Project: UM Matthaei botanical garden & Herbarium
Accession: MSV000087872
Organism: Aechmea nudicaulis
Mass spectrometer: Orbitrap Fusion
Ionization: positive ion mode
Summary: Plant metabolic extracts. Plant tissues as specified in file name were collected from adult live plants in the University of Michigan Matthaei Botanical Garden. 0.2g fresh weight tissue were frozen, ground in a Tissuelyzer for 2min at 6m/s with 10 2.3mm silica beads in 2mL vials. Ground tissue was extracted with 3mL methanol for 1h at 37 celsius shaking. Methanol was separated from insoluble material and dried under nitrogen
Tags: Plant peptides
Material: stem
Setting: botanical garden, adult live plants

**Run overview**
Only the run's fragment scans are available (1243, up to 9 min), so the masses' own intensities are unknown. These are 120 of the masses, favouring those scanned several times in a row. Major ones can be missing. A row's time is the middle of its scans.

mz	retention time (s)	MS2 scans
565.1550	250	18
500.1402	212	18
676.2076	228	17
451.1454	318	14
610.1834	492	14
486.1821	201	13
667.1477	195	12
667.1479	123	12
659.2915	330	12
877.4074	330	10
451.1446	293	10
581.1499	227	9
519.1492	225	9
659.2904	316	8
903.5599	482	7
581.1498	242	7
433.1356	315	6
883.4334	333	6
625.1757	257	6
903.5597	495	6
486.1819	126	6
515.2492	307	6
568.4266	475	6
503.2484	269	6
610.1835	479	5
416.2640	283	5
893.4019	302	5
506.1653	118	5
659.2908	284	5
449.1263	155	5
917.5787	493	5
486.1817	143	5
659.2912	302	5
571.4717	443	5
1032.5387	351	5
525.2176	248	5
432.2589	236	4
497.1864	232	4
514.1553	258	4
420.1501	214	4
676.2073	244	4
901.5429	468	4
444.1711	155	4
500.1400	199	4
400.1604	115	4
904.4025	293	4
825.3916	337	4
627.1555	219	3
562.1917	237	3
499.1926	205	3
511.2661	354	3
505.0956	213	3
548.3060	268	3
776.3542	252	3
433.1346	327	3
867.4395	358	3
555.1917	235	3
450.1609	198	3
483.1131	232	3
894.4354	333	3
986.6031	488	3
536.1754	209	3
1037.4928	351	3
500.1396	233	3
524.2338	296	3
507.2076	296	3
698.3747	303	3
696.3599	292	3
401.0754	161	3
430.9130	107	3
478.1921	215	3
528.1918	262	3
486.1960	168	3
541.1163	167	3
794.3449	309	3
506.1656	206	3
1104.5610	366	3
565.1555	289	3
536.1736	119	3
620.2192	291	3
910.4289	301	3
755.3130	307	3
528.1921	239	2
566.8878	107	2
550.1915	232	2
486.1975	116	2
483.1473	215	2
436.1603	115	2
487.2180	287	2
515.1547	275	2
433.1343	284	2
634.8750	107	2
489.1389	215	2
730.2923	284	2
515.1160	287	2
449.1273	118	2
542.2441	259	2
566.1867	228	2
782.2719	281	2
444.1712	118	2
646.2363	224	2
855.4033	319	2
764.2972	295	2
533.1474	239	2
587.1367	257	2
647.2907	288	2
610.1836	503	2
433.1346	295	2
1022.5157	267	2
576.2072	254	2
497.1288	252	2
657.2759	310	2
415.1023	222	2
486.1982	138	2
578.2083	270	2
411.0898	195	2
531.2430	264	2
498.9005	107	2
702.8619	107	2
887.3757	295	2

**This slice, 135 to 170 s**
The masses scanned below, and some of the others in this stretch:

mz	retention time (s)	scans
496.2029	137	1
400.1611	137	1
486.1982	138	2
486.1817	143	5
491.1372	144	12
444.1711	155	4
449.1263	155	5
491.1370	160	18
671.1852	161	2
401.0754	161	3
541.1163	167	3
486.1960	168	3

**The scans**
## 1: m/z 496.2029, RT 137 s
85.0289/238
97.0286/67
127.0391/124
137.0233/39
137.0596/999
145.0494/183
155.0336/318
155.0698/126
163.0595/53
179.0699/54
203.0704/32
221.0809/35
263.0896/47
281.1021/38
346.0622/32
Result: Likely formula C20H30O13 ([M+NH4]+, ion C20H34NO13+).
Peak formulas, by exact mass: m/z 85.0289 C4H5O2+; m/z 97.0286 C5H5O2+; m/z 137.0596 C8H9O2+; m/z 155.0336 C7H7O4+; m/z 155.0698 C8H11O3+; m/z 163.0595 C6H11O5+; m/z 179.0699 C10H11O3+

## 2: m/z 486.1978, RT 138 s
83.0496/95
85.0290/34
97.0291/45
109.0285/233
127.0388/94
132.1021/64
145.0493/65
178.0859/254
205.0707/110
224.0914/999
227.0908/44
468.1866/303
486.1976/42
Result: Likely formula C22H31NO11 ([M+H]+, ion C22H32NO11+).
Peak formulas, by exact mass: m/z 83.0496 C5H7O+; m/z 97.0291 C5H5O2+; m/z 109.0285 C6H5O2+; m/z 132.1021 C6H14NO2+; m/z 178.0859 C10H12NO2+; m/z 205.0707 C8H13O6+; m/z 224.0914 C11H14NO4+; m/z 227.0908 C11H15O5+; m/z 468.1866 C22H30NO10+ (H2O lost); m/z 486.1976 precursor

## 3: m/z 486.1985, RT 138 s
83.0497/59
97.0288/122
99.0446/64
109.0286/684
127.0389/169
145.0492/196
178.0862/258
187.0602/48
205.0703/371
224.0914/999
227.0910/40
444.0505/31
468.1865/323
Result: Likely formula C22H31NO11 ([M+H]+, ion C22H32NO11+).
Peak formulas, by exact mass: m/z 83.0497 C5H7O+; m/z 97.0288 C5H5O2+; m/z 99.0446 C5H7O2+; m/z 109.0286 C6H5O2+; m/z 178.0862 C10H12NO2+; m/z 187.0602 C8H11O5+; m/z 205.0703 C8H13O6+; m/z 224.0914 C11H14NO4+; m/z 468.1865 C22H30NO10+ (H2O lost)

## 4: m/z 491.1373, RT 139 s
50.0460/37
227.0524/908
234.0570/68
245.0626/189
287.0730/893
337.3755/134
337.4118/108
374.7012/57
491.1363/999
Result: Likely formula C18H28O14 ([M+Na]+, ion C18H28NaO14+).
Peak formulas, by exact mass: m/z 227.0524 C8H12NaO6+; m/z 245.0626 C8H14NaO7+; m/z 287.0730 C10H16NaO8+; m/z 491.1363 precursor
Candidates for C18H28O14 [M+Na]+, with the chance of each: 6% CC(=O)OCC1OC(OC2(CO)OC(COC(C)=O)C(OC(C)=O)C2O)C(O)C(O)C1O; 4% CC(=O)OCC1OC(OC2(COC(C)=O)OC(CO)C(O)C2O)C(O)C(OC(C)=O)C1O; 3% CC(=O)OCC1OC(CO)(OC2OC(CO)C(O)C(OC(C)=O)C2O)C(O)C1OC(C)=O; 87% none of these

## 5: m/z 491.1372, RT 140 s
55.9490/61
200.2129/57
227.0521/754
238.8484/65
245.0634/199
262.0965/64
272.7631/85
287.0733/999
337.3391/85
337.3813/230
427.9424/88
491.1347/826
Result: Likely formula C18H28O14 ([M+Na]+, ion C18H28NaO14+).
Peak formulas, by exact mass: m/z 227.0521 C8H12NaO6+; m/z 245.0634 C8H14NaO7+; m/z 287.0733 C10H16NaO8+; m/z 491.1347 precursor
Candidates for C18H28O14 [M+Na]+, with the chance of each: 6% CC(=O)OCC1OC(OC2(CO)OC(COC(C)=O)C(OC(C)=O)C2O)C(O)C(O)C1O; 4% CC(=O)OCC1OC(OC2(COC(C)=O)OC(CO)C(O)C2O)C(O)C(OC(C)=O)C1O; 3% CC(=O)OCC1OC(CO)(OC2OC(CO)C(O)C(OC(C)=O)C2O)C(O)C1OC(C)=O; 87% none of these

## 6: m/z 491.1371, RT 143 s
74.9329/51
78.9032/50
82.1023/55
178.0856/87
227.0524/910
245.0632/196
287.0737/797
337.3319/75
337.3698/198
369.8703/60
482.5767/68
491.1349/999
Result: Likely formula C18H28O14 ([M+Na]+, ion C18H28NaO14+).
Peak formulas, by exact mass: m/z 227.0524 C8H12NaO6+; m/z 245.0632 C8H14NaO7+; m/z 287.0737 C10H16NaO8+; m/z 491.1349 precursor
Candidates for C18H28O14 [M+Na]+, with the chance of each: 6% CC(=O)OCC1OC(OC2(CO)OC(COC(C)=O)C(OC(C)=O)C2O)C(O)C(O)C1O; 4% CC(=O)OCC1OC(OC2(COC(C)=O)OC(CO)C(O)C2O)C(O)C(OC(C)=O)C1O; 3% CC(=O)OCC1OC(CO)(OC2OC(CO)C(O)C(OC(C)=O)C2O)C(O)C1OC(C)=O; 87% none of these

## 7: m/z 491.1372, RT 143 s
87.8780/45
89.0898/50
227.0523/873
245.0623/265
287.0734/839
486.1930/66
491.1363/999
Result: Likely formula C18H28O14 ([M+Na]+, ion C18H28NaO14+).
Peak formulas, by exact mass: m/z 227.0523 C8H12NaO6+; m/z 245.0623 C8H14NaO7+; m/z 287.0734 C10H16NaO8+; m/z 491.1363 precursor
Candidates for C18H28O14 [M+Na]+, with the chance of each: 6% CC(=O)OCC1OC(OC2(CO)OC(COC(C)=O)C(OC(C)=O)C2O)C(O)C(O)C1O; 4% CC(=O)OCC1OC(OC2(COC(C)=O)OC(CO)C(O)C2O)C(O)C(OC(C)=O)C1O; 3% CC(=O)OCC1OC(CO)(OC2OC(CO)C(O)C(OC(C)=O)C2O)C(O)C1OC(C)=O; 87% none of these

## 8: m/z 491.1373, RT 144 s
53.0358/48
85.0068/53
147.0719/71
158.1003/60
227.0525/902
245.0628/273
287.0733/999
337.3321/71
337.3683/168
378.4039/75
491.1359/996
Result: Likely formula C18H28O14 ([M+Na]+, ion C18H28NaO14+).
Peak formulas, by exact mass: m/z 227.0525 C8H12NaO6+; m/z 245.0628 C8H14NaO7+; m/z 287.0733 C10H16NaO8+; m/z 491.1359 precursor
Candidates for C18H28O14 [M+Na]+, with the chance of each: 6% CC(=O)OCC1OC(OC2(CO)OC(COC(C)=O)C(OC(C)=O)C2O)C(O)C(O)C1O; 4% CC(=O)OCC1OC(OC2(COC(C)=O)OC(CO)C(O)C2O)C(O)C(OC(C)=O)C1O; 3% CC(=O)OCC1OC(CO)(OC2OC(CO)C(O)C(OC(C)=O)C2O)C(O)C1OC(C)=O; 87% none of these

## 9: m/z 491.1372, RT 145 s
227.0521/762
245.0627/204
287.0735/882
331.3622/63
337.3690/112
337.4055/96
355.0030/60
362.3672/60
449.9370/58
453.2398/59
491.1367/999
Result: Likely formula C18H28O14 ([M+Na]+, ion C18H28NaO14+).
Peak formulas, by exact mass: m/z 227.0521 C8H12NaO6+; m/z 245.0627 C8H14NaO7+; m/z 287.0735 C10H16NaO8+; m/z 491.1367 precursor
Candidates for C18H28O14 [M+Na]+, with the chance of each: 6% CC(=O)OCC1OC(OC2(CO)OC(COC(C)=O)C(OC(C)=O)C2O)C(O)C(O)C1O; 4% CC(=O)OCC1OC(OC2(COC(C)=O)OC(CO)C(O)C2O)C(O)C(OC(C)=O)C1O; 3% CC(=O)OCC1OC(CO)(OC2OC(CO)C(O)C(OC(C)=O)C2O)C(O)C1OC(C)=O; 87% none of these

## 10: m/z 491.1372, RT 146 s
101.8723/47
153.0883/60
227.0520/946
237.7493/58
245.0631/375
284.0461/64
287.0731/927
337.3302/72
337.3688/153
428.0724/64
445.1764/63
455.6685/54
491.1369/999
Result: Likely formula C18H28O14 ([M+Na]+, ion C18H28NaO14+).
Peak formulas, by exact mass: m/z 153.0883 C7H14NaO2+; m/z 227.0520 C8H12NaO6+; m/z 245.0631 C8H14NaO7+; m/z 287.0731 C10H16NaO8+; m/z 491.1369 precursor
Candidates for C18H28O14 [M+Na]+, with the chance of each: 6% CC(=O)OCC1OC(OC2(CO)OC(COC(C)=O)C(OC(C)=O)C2O)C(O)C(O)C1O; 4% CC(=O)OCC1OC(OC2(COC(C)=O)OC(CO)C(O)C2O)C(O)C(OC(C)=O)C1O; 3% CC(=O)OCC1OC(CO)(OC2OC(CO)C(O)C(OC(C)=O)C2O)C(O)C1OC(C)=O; 87% none of these

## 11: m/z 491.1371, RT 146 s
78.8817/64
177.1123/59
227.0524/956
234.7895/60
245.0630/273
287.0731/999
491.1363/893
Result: Likely formula C18H28O14 ([M+Na]+, ion C18H28NaO14+).
Peak formulas, by exact mass: m/z 177.1123 C8H17O4+; m/z 227.0524 C8H12NaO6+; m/z 245.0630 C8H14NaO7+; m/z 287.0731 C10H16NaO8+; m/z 491.1363 precursor
Candidates for C18H28O14 [M+Na]+, with the chance of each: 6% CC(=O)OCC1OC(OC2(CO)OC(COC(C)=O)C(OC(C)=O)C2O)C(O)C(O)C1O; 4% CC(=O)OCC1OC(OC2(COC(C)=O)OC(CO)C(O)C2O)C(O)C(OC(C)=O)C1O; 3% CC(=O)OCC1OC(CO)(OC2OC(CO)C(O)C(OC(C)=O)C2O)C(O)C1OC(C)=O; 87% none of these

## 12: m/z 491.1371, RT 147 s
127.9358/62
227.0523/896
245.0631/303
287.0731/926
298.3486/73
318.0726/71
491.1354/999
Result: Likely formula C18H28O14 ([M+Na]+, ion C18H28NaO14+).
Peak formulas, by exact mass: m/z 227.0523 C8H12NaO6+; m/z 245.0631 C8H14NaO7+; m/z 287.0731 C10H16NaO8+; m/z 491.1354 precursor
Candidates for C18H28O14 [M+Na]+, with the chance of each: 6% CC(=O)OCC1OC(OC2(CO)OC(COC(C)=O)C(OC(C)=O)C2O)C(O)C(O)C1O; 4% CC(=O)OCC1OC(OC2(COC(C)=O)OC(CO)C(O)C2O)C(O)C(OC(C)=O)C1O; 3% CC(=O)OCC1OC(CO)(OC2OC(CO)C(O)C(OC(C)=O)C2O)C(O)C1OC(C)=O; 87% none of these

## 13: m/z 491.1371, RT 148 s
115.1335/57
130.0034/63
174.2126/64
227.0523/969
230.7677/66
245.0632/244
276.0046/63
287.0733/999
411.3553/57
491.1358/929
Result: Likely formula C18H28O14 ([M+Na]+, ion C18H28NaO14+).
Peak formulas, by exact mass: m/z 227.0523 C8H12NaO6+; m/z 245.0632 C8H14NaO7+; m/z 287.0733 C10H16NaO8+; m/z 491.1358 precursor
Candidates for C18H28O14 [M+Na]+, with the chance of each: 6% CC(=O)OCC1OC(OC2(CO)OC(COC(C)=O)C(OC(C)=O)C2O)C(O)C(O)C1O; 4% CC(=O)OCC1OC(OC2(COC(C)=O)OC(CO)C(O)C2O)C(O)C(OC(C)=O)C1O; 3% CC(=O)OCC1OC(CO)(OC2OC(CO)C(O)C(OC(C)=O)C2O)C(O)C1OC(C)=O; 87% none of these

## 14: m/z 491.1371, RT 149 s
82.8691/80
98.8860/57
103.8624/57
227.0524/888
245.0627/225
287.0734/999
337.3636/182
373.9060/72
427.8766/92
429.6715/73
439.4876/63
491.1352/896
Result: Likely formula C18H28O14 ([M+Na]+, ion C18H28NaO14+).
Peak formulas, by exact mass: m/z 227.0524 C8H12NaO6+; m/z 245.0627 C8H14NaO7+; m/z 287.0734 C10H16NaO8+; m/z 491.1352 precursor
Candidates for C18H28O14 [M+Na]+, with the chance of each: 6% CC(=O)OCC1OC(OC2(CO)OC(COC(C)=O)C(OC(C)=O)C2O)C(O)C(O)C1O; 4% CC(=O)OCC1OC(OC2(COC(C)=O)OC(CO)C(O)C2O)C(O)C(OC(C)=O)C1O; 3% CC(=O)OCC1OC(CO)(OC2OC(CO)C(O)C(OC(C)=O)C2O)C(O)C1OC(C)=O; 87% none of these

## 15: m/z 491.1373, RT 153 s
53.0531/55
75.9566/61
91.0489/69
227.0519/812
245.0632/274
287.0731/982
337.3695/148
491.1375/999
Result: Likely formula C18H28O14 ([M+Na]+, ion C18H28NaO14+).
Peak formulas, by exact mass: m/z 227.0519 C8H12NaO6+; m/z 245.0632 C8H14NaO7+; m/z 287.0731 C10H16NaO8+; m/z 491.1375 precursor
Candidates for C18H28O14 [M+Na]+, with the chance of each: 6% CC(=O)OCC1OC(OC2(CO)OC(COC(C)=O)C(OC(C)=O)C2O)C(O)C(O)C1O; 4% CC(=O)OCC1OC(OC2(COC(C)=O)OC(CO)C(O)C2O)C(O)C(OC(C)=O)C1O; 3% CC(=O)OCC1OC(CO)(OC2OC(CO)C(O)C(OC(C)=O)C2O)C(O)C1OC(C)=O; 87% none of these

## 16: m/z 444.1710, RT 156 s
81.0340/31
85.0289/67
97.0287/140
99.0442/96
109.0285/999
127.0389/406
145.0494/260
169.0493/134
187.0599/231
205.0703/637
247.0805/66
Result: [M+NH4]+ of C16H26O13; a weak lead is CC(=O)OCC1OC(OC2C(COC(C)=O)OC(O)C(O)C2O)C(O)C(O)C1O or something close to it. Likely class: Organooxygen compounds.
Peak formulas, by exact mass: m/z 85.0289 C4H5O2+; m/z 97.0287 C5H5O2+; m/z 99.0442 C5H7O2+; m/z 109.0285 C6H5O2+; m/z 169.0493 C8H9O4+; m/z 187.0599 C8H11O5+; m/z 205.0703 C8H13O6+; m/z 247.0805 C10H15O7+

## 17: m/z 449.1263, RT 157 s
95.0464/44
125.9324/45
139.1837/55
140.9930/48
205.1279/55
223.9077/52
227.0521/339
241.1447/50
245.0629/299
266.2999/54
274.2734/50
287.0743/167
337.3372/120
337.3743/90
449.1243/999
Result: Appears at about the same time as scan 16, and the two masses fit one molecule, C16H26O13, as [M+NH4]+ there and [M+Na]+ here. The ion is then C16H26NaO13+.
Peak formulas, by exact mass: m/z 95.0464 C4H8NaO+; m/z 227.0521 C8H12NaO6+; m/z 245.0629 C8H14NaO7+; m/z 287.0743 C10H16NaO8+; m/z 449.1243 precursor
Candidates for C16H26O13 [M+Na]+, with the chance of each: 18% CC(=O)OCC1OC(OC2(CO)OC(CO)C(OC(C)=O)C2O)C(O)C(O)C1O; 13% CC(=O)OCC1OC(OC2(CO)OC(CO)C(O)C2OC(C)=O)C(O)C(O)C1O; 11% CC(=O)OCC1OC(CO)(OC2OC(CO)C(O)C(OC(C)=O)C2O)C(O)C1O; 10% CC(=O)OC1C(CO)OC(OC2(CO)OC(CO)C(OC(C)=O)C2O)C(O)C1O; 3% CC(=O)OC1C(OC2(CO)OC(CO)C(O)C2OC(C)=O)OC(CO)C(O)C1O; 45% none of these

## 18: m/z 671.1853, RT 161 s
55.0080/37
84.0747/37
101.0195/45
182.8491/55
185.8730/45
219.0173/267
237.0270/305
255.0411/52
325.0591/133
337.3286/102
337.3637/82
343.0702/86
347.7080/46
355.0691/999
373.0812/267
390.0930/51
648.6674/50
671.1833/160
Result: Likely siloxane background ion.

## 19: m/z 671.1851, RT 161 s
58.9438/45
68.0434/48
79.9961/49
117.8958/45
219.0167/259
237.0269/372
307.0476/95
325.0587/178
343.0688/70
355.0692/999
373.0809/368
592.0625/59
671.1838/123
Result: Likely siloxane background ion.

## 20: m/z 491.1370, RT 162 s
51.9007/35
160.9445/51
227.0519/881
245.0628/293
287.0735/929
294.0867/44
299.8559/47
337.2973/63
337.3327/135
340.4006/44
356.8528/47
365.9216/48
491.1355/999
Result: Likely formula C18H28O14 ([M+Na]+, ion C18H28NaO14+).
Peak formulas, by exact mass: m/z 227.0519 C8H12NaO6+; m/z 245.0628 C8H14NaO7+; m/z 287.0735 C10H16NaO8+; m/z 491.1355 precursor
Candidates for C18H28O14 [M+Na]+, with the chance of each: 6% CC(=O)OCC1OC(OC2(CO)OC(COC(C)=O)C(OC(C)=O)C2O)C(O)C(O)C1O; 4% CC(=O)OCC1OC(OC2(COC(C)=O)OC(CO)C(O)C2O)C(O)C(OC(C)=O)C1O; 3% CC(=O)OCC1OC(CO)(OC2OC(CO)C(O)C(OC(C)=O)C2O)C(O)C1OC(C)=O; 87% none of these

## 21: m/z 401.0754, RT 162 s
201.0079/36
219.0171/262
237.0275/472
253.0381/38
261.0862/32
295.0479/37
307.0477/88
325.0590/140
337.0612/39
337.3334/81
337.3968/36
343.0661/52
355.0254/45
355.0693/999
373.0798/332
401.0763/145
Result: Likely metal adduct ion.

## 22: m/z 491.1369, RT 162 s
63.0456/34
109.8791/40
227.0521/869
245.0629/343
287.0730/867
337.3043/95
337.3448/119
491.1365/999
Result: Likely formula C18H28O14 ([M+Na]+, ion C18H28NaO14+).
Peak formulas, by exact mass: m/z 227.0521 C8H12NaO6+; m/z 245.0629 C8H14NaO7+; m/z 287.0730 C10H16NaO8+; m/z 491.1365 precursor
Candidates for C18H28O14 [M+Na]+, with the chance of each: 6% CC(=O)OCC1OC(OC2(CO)OC(COC(C)=O)C(OC(C)=O)C2O)C(O)C(O)C1O; 4% CC(=O)OCC1OC(OC2(COC(C)=O)OC(CO)C(O)C2O)C(O)C(OC(C)=O)C1O; 3% CC(=O)OCC1OC(CO)(OC2OC(CO)C(O)C(OC(C)=O)C2O)C(O)C1OC(C)=O; 87% none of these

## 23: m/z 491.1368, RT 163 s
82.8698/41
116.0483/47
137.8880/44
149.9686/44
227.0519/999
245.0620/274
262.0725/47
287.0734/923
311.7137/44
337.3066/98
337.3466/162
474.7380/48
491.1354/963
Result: Likely formula C18H28O14 ([M+Na]+, ion C18H28NaO14+).
Peak formulas, by exact mass: m/z 227.0519 C8H12NaO6+; m/z 245.0620 C8H14NaO7+; m/z 287.0734 C10H16NaO8+; m/z 491.1354 precursor
Candidates for C18H28O14 [M+Na]+, with the chance of each: 6% CC(=O)OCC1OC(OC2(CO)OC(COC(C)=O)C(OC(C)=O)C2O)C(O)C(O)C1O; 4% CC(=O)OCC1OC(OC2(COC(C)=O)OC(CO)C(O)C2O)C(O)C(OC(C)=O)C1O; 3% CC(=O)OCC1OC(CO)(OC2OC(CO)C(O)C(OC(C)=O)C2O)C(O)C1OC(C)=O; 87% none of these

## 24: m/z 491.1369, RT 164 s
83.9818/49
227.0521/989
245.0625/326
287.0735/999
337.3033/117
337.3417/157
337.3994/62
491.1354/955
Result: Likely formula C18H28O14 ([M+Na]+, ion C18H28NaO14+).
Peak formulas, by exact mass: m/z 227.0521 C8H12NaO6+; m/z 245.0625 C8H14NaO7+; m/z 287.0735 C10H16NaO8+; m/z 491.1354 precursor
Candidates for C18H28O14 [M+Na]+, with the chance of each: 6% CC(=O)OCC1OC(OC2(CO)OC(COC(C)=O)C(OC(C)=O)C2O)C(O)C(O)C1O; 4% CC(=O)OCC1OC(OC2(COC(C)=O)OC(CO)C(O)C2O)C(O)C(OC(C)=O)C1O; 3% CC(=O)OCC1OC(CO)(OC2OC(CO)C(O)C(OC(C)=O)C2O)C(O)C1OC(C)=O; 87% none of these

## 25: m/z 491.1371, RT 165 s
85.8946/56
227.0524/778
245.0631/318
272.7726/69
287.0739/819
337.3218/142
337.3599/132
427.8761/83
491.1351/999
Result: Likely formula C18H28O14 ([M+Na]+, ion C18H28NaO14+).
Peak formulas, by exact mass: m/z 227.0524 C8H12NaO6+; m/z 245.0631 C8H14NaO7+; m/z 287.0739 C10H16NaO8+; m/z 491.1351 precursor
Candidates for C18H28O14 [M+Na]+, with the chance of each: 6% CC(=O)OCC1OC(OC2(CO)OC(COC(C)=O)C(OC(C)=O)C2O)C(O)C(O)C1O; 4% CC(=O)OCC1OC(OC2(COC(C)=O)OC(CO)C(O)C2O)C(O)C(OC(C)=O)C1O; 3% CC(=O)OCC1OC(CO)(OC2OC(CO)C(O)C(OC(C)=O)C2O)C(O)C1OC(C)=O; 87% none of these

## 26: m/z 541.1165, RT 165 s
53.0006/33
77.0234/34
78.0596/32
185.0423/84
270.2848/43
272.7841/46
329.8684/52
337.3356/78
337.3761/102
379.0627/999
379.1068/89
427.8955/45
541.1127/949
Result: Likely formula C21H26O15 ([M+Na]+, ion C21H26NaO15+). This scan alone may not settle the call.
Peak formulas, by exact mass: m/z 185.0423 C6H10NaO5+; m/z 379.0627 C15H16NaO10+; m/z 541.1127 precursor

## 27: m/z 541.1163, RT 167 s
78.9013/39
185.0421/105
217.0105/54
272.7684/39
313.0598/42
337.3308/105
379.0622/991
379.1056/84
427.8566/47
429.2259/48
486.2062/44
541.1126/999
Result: Precursor loses C6H10O5 to 379.0622. Ranked ion formulas (unconfirmed): C27H25O10S+, score 0.49.

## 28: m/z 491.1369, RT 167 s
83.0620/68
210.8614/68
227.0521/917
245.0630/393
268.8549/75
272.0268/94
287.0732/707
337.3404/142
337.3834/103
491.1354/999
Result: Likely formula C18H28O14 ([M+Na]+, ion C18H28NaO14+).
Peak formulas, by exact mass: m/z 227.0521 C8H12NaO6+; m/z 245.0630 C8H14NaO7+; m/z 287.0732 C10H16NaO8+; m/z 491.1354 precursor
Candidates for C18H28O14 [M+Na]+, with the chance of each: 6% CC(=O)OCC1OC(OC2(CO)OC(COC(C)=O)C(OC(C)=O)C2O)C(O)C(O)C1O; 4% CC(=O)OCC1OC(OC2(COC(C)=O)OC(CO)C(O)C2O)C(O)C(OC(C)=O)C1O; 3% CC(=O)OCC1OC(CO)(OC2OC(CO)C(O)C(OC(C)=O)C2O)C(O)C1OC(C)=O; 87% none of these

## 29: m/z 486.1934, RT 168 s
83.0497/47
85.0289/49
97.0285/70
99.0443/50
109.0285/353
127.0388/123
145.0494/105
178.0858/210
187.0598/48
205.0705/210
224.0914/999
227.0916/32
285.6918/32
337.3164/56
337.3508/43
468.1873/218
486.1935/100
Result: Likely formula C22H31NO11 ([M+H]+, ion C22H32NO11+).
Peak formulas, by exact mass: m/z 83.0497 C5H7O+; m/z 85.0289 C4H5O2+; m/z 97.0285 C5H5O2+; m/z 99.0443 C5H7O2+; m/z 109.0285 C6H5O2+; m/z 178.0858 C10H12NO2+; m/z 187.0598 C8H11O5+; m/z 205.0705 C8H13O6+; m/z 224.0914 C11H14NO4+; m/z 468.1873 C22H30NO10+ (H2O lost); m/z 486.1935 precursor

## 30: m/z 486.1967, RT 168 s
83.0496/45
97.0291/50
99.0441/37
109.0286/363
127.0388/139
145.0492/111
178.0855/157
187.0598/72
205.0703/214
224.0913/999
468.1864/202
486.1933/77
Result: Tentative composition C22H32NO11+.
Peak formulas, by exact mass: m/z 83.0496 C5H7O+; m/z 97.0291 C5H5O2+; m/z 109.0286 C6H5O2+; m/z 178.0855 C10H12NO2+; m/z 187.0598 C8H11O5+; m/z 205.0703 C8H13O6+; m/z 224.0913 C11H14NO4+; m/z 468.1864 C22H30NO10+ (H2O lost); m/z 486.1933 precursor

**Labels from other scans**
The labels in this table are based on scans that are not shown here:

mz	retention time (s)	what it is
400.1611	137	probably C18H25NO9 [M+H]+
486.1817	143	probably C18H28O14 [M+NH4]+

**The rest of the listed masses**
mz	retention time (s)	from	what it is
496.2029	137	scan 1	probably C20H30O13 [M+NH4]+
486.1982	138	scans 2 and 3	probably C22H31NO11 [M+H]+
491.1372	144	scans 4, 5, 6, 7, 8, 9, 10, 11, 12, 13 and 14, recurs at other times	probably C18H28O14 [M+Na]+ (perhaps background, or a peak's tail)
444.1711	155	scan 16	tentatively CC(=O)OCC1OC(OC2C(COC(C)=O)OC(O)C(O)C2O)C(O)C(O)C1O or an isomer, C16H26O13 [M+NH4]+
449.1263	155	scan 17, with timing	probably [M+Na]+ of the molecule that gives 444.1711 (C16H26O13)
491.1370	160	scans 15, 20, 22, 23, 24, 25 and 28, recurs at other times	probably C18H28O14 [M+Na]+ (perhaps background, or a peak's tail)
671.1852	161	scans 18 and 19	probably a siloxane background ion
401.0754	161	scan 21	probably a metal adduct ion
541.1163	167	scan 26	probably C21H26O15 [M+Na]+
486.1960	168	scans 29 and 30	probably C22H31NO11 [M+H]+

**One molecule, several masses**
- At 155 s, 2 masses probably come from one molecule, tentatively CC(=O)OCC1OC(OC2C(COC(C)=O)OC(O)C(O)C2O)C(O)C(O)C1O or an isomer (C16H26O13): 444.1711 [M+NH4]+ and 449.1263 [M+Na]+.